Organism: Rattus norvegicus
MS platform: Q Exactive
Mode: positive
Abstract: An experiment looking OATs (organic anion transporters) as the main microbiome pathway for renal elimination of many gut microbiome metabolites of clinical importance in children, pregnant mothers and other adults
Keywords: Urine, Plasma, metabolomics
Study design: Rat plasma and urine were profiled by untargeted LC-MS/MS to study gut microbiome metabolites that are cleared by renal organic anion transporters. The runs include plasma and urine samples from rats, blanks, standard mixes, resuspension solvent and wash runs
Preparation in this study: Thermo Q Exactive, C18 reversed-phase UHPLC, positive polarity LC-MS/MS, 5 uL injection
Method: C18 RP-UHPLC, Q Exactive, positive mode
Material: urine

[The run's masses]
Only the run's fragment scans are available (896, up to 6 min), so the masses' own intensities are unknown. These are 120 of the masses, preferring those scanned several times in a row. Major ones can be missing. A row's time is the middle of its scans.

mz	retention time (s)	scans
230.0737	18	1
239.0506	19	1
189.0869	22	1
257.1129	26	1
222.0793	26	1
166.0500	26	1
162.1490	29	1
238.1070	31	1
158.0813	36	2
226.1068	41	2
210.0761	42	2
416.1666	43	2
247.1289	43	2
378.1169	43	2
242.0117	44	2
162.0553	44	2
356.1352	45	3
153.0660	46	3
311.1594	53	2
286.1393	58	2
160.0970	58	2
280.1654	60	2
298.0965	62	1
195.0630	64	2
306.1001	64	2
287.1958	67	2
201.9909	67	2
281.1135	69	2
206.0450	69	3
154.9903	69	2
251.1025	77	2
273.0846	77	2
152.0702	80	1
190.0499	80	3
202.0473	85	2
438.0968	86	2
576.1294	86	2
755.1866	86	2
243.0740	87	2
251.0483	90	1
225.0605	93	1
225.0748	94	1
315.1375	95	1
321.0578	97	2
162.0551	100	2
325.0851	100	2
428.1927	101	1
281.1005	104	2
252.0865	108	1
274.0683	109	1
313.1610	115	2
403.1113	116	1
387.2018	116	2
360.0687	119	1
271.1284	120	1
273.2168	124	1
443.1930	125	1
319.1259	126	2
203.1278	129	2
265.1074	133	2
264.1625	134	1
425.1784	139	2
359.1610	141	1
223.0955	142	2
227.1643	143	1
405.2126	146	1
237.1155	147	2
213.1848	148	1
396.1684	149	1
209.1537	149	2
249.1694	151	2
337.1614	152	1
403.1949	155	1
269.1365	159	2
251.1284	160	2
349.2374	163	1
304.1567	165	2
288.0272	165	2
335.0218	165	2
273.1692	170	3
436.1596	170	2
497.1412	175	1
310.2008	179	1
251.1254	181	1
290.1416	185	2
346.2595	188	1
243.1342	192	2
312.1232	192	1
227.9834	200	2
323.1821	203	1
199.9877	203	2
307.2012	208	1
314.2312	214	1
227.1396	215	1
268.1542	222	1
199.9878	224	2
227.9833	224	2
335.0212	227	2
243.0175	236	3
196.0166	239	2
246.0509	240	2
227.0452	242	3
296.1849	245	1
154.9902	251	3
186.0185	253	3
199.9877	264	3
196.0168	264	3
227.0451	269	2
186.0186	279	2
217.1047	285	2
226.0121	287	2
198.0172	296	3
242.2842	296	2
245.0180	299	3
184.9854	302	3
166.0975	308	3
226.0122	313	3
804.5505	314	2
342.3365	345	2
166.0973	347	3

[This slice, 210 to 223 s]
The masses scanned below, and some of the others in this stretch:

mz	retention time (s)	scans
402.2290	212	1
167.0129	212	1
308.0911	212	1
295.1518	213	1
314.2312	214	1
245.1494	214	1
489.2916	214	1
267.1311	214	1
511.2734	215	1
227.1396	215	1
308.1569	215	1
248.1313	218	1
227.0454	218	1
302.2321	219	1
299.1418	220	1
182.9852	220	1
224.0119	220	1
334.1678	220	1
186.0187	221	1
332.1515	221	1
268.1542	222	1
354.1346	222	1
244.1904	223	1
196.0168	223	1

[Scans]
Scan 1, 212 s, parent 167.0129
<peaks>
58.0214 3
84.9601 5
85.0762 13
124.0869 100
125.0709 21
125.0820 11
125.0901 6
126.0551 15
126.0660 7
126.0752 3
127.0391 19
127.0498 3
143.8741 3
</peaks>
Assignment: Probably not a sample metabolite as such: iron adduct ion, FeC5H12ONa+. This scan alone may not settle the call.

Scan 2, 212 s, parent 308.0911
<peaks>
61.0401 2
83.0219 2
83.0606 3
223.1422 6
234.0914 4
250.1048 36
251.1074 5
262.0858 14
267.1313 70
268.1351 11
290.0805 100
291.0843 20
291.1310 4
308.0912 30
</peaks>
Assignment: Neutral losses: H2O to 290.0805, CH2O2 to 262.0858.

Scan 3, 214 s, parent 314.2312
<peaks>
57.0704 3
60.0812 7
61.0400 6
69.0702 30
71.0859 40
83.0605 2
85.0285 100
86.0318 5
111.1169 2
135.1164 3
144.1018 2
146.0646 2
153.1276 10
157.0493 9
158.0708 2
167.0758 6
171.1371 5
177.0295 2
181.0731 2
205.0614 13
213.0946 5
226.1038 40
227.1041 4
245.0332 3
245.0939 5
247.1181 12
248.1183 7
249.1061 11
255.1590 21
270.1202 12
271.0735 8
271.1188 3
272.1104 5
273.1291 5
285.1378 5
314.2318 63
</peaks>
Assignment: CAR 10:1, C17H31NO4, [M+H]+; acylcarnitine by its class-specific fragments.
Assigned peaks: 60.0812 = C3H10N+; 69.0702 = C5H9+; 71.0859 = C5H11+; 85.0285 = C4H5O2+; 153.1276 = C10H17O+ loss of C7H15NO3; 157.0493 = C7H9O4+ loss of C10H23N; 171.1371 = C10H19O2+ loss of C7H13NO2; 255.1590 = C14H23O4+ loss of C3H9N; 314.2318 = C17H32NO4+ (precursor)

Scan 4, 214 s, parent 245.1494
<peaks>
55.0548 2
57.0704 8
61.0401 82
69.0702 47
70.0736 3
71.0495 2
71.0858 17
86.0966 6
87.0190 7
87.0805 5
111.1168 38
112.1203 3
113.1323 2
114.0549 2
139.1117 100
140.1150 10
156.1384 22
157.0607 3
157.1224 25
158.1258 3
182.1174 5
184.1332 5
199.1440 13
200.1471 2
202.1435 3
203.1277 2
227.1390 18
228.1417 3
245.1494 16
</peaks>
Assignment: Ion formula C11H21N2O4+; adduct and structure open.
Assigned peaks: 57.0704 = C4H9+ loss of C7H12N2O4; 69.0702 = C5H9+ loss of C6H12N2O4; 71.0858 = C5H11+ loss of C6H10N2O4; 86.0966 = C5H12N+ loss of C6H9NO4; 87.0190 = C2H3N2O2+ loss of C9H18O2; 87.0805 = C5H11O+ loss of C6H10N2O3; 111.1168 = C8H15+ loss of C3H6N2O4; 139.1117 = C9H15O+ loss of C2H6N2O3; 156.1384 = C9H18NO+ loss of C2H3NO3; 157.1224 = C9H17O2+ loss of C2H4N2O2; 182.1174 = C10H16NO2+ loss of CH5NO2; 184.1332 = C10H18NO2+ loss of CH3NO2; 199.1440 = C10H19N2O2+ loss of CH2O2; 227.1390 = C11H19N2O3+ loss of H2O; 245.1494 = C11H21N2O4+ (precursor)

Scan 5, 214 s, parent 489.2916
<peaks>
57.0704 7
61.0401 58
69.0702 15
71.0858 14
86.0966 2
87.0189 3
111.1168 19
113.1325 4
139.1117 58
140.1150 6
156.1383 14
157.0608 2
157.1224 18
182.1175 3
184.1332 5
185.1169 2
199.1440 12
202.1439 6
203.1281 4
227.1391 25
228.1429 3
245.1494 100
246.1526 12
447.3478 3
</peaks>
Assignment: Ion formula C22H41N4O8+; adduct and structure open.
Assigned peaks: 57.0704 = C4H9+; 69.0702 = C5H9+; 71.0858 = C5H11+; 111.1168 = C8H15+; 139.1117 = C9H15O+; 156.1383 = C9H18NO+; 157.1224 = C9H17O2+; 184.1332 = C10H18NO2+; 199.1440 = C10H19N2O2+; 202.1439 = C10H20NO3+; 203.1281 = C10H19O4+; 227.1391 = C11H19N2O3+; 245.1494 = C11H21N2O4+

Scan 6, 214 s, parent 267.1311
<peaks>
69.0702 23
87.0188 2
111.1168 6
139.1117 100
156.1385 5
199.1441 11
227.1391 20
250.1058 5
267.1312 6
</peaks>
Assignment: [M+Na]+ of C11H20N2O4; best candidate, uncertain: 2-(carbamoylcarbamoyl)-2-ethyl-3-methylhexanoic acid, CCCC(C)C(CC)(C(=O)O)C(=O)NC(N)=O. Class: Carboxylic acids and derivatives. Another ion of the same compound would help confirm this.
Assigned peaks: 69.0702 = C5H9+ loss of C6H11N2NaO4; 111.1168 = C8H15+ loss of C3H5N2NaO4; 139.1117 = C9H15O+ loss of C2H5N2NaO3; 156.1385 = C9H18NO+ loss of C2H2NNaO3; 199.1441 = C10H19N2O2+ loss of CHNaO2; 227.1391 = C11H19N2O3+ loss of HNaO; 250.1058 = C11H17NNaO4+ loss of NH3; 267.1312 = C11H20N2NaO4+ (precursor)

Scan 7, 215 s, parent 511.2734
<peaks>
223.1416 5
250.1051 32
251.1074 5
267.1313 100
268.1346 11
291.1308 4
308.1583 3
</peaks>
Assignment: Appears at about the same time as scan 6, and the two masses fit one molecule, C11H20N2O4, as [M+Na]+ there and [2M+Na]+ here. That would make the ion C22H40N4NaO8+.
Assigned peaks: 223.1416 = C10H20N2NaO2+; 250.1051 = C11H17NNaO4+

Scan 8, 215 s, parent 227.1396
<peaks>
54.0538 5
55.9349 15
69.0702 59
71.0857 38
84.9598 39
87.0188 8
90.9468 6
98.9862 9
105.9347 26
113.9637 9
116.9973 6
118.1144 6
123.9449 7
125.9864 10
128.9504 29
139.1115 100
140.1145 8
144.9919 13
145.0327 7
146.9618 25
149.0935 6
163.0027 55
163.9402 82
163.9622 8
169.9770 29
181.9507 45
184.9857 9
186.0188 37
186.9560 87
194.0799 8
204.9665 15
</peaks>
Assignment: Ion formula probably C11H19N2O3+. Much of the strong signal is not assigned to this ion.

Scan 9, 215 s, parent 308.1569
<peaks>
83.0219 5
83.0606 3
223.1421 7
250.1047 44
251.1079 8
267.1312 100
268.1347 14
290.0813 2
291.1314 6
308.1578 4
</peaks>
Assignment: Formula candidates: C13H23N3NaO4+ 0.23.

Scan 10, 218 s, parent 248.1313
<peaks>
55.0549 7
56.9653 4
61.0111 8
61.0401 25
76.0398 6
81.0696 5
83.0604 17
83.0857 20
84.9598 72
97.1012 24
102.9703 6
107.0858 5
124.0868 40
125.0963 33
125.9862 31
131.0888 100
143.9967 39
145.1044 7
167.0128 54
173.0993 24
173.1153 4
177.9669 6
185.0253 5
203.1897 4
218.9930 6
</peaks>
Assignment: Ion formula C11H22NO3S+; adduct and structure open. This scan alone may not settle the call.

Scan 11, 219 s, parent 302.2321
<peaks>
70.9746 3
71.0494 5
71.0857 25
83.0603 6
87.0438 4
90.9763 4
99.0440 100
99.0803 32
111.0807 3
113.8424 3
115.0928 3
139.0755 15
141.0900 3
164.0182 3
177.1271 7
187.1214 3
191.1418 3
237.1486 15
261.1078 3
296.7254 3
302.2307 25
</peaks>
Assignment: Formula candidates: C16H32NO4+ 0.57. Under C16H32NO4+: fragment formulas: 139.0755 C8H11O2+, 99.0803 C6H11O+, 99.0440 C5H7O2+, 71.0857 C5H11+, 71.0494 C4H7O+.

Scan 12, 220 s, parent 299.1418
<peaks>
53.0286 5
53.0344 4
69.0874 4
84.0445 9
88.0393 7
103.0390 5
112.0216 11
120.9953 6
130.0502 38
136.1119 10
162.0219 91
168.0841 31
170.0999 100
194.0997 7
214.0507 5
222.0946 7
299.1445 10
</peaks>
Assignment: Ion formula probably C14H21N2O5+. The selected precursor is its M+2 isotope peak.

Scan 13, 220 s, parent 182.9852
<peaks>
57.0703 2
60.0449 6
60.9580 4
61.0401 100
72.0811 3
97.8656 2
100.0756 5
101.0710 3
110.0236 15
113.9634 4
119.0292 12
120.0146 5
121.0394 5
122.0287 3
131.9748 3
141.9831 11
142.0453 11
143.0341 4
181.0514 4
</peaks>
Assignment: Reads as inorganic or metal-containing ion. This scan alone may not settle the call.

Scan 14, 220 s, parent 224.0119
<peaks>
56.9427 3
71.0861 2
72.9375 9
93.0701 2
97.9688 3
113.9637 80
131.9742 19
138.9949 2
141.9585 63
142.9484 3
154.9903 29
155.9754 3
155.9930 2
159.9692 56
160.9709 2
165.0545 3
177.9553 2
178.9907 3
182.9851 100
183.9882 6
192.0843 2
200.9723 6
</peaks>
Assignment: Reads as inorganic or metal-containing ion.

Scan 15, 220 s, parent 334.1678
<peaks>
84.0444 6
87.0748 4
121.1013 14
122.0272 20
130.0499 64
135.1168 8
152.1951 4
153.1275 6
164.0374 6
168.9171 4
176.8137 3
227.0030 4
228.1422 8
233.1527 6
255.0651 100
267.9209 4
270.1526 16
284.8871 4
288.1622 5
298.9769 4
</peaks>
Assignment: Ion C15H28NO5S+, likely [M+H]+ of C15H27NO5S; structure open. Class: Carboxylic acids and derivatives. This scan alone may not settle the call.
Structure candidates for C15H27NO5S [M+H]+, most likely first: CCCCCCCC(CC(=O)O)SCC(NC(C)=O)C(=O)O (in silico): 10%; CCCCCCCC(O)CC(=O)SCC(NC(C)=O)C(=O)O (in silico): 5%; none of these: 85%
Assigned peaks: 84.0444 = C4H6NO+; 121.1013 = C9H13+; 122.0272 = C3H8NO2S+; 130.0499 = C5H8NO3+; 135.1168 = C10H15+ loss of C5H13NO5S; 153.1275 = C10H17O+ loss of C5H11NO4S; 164.0374 = C5H10NO3S+ loss of C10H18O2; 228.1422 = C12H22NOS+ loss of C3H6O4; 233.1527 = C15H21O2+; 270.1526 = C14H24NO2S+ loss of CH2O2 + H2O; 288.1622 = C14H26NO3S+ loss of CH2O2

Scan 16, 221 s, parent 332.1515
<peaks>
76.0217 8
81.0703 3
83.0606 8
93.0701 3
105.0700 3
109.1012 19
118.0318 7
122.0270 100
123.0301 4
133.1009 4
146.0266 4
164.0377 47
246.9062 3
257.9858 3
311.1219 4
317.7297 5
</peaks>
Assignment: Ion C15H26NO5S+, likely [M+H]+ of C15H25NO5S; structure open.
Assigned peaks: 76.0217 = C2H6NS+; 109.1012 = C8H13+; 118.0318 = C4H8NOS+; 122.0270 = C3H8NO2S+; 133.1009 = C10H13+ loss of C5H13NO5S; 146.0266 = C5H8NO2S+ loss of C10H18O3; 164.0377 = C5H10NO3S+ loss of C10H16O2

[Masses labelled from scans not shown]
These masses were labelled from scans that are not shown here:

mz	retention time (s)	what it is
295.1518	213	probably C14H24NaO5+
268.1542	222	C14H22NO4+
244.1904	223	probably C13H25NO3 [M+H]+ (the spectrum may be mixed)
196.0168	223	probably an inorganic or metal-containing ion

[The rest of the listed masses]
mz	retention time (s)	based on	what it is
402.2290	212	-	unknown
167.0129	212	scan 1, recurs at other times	probably an iron adduct ion (perhaps background, or a peak's tail)
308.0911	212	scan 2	unknown
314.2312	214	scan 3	CAR 10:1, C17H31NO4 [M+H]+
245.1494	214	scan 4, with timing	probably [M+H]+ of the molecule that gives 267.1311 (C11H20N2O4)
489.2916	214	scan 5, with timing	probably [2M+H]+ of the molecule that gives 267.1311 (C11H20N2O4)
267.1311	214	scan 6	tentatively 2-(carbamoylcarbamoyl)-2-ethyl-3-methylhexanoic acid, C11H20N2O4 [M+Na]+
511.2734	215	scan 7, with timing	probably [2M+Na]+ of the molecule that gives 267.1311 (C11H20N2O4)
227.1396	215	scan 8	tentatively C11H19N2O3+ (the spectrum may be mixed)
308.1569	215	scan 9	unknown
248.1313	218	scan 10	probably C11H22NO3S+
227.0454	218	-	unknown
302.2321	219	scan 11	unknown
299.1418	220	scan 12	perhaps an isotope peak of C14H21N2O5+
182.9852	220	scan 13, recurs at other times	probably an inorganic or metal-containing ion (perhaps background, or a peak's tail)
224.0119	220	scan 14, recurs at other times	probably an inorganic or metal-containing ion (perhaps background, or a peak's tail)
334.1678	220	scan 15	probably C15H27NO5S [M+H]+
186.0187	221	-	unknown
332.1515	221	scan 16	probably C15H25NO5S [M+H]+
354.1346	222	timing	probably [M+Na]+ of the molecule that gives 332.1515 (C15H25NO5S)

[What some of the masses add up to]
- At 214 s, 4 masses probably come from one molecule, tentatively 2-(carbamoylcarbamoyl)-2-ethyl-3-methylhexanoic acid (C11H20N2O4): 267.1311 [M+Na]+, 245.1494 [M+H]+, 489.2916 [2M+H]+ and 511.2734 [2M+Na]+.
- At 221 s, 2 masses probably come from one molecule, C15H25NO5S: 332.1515 [M+H]+ and 354.1346 [M+Na]+.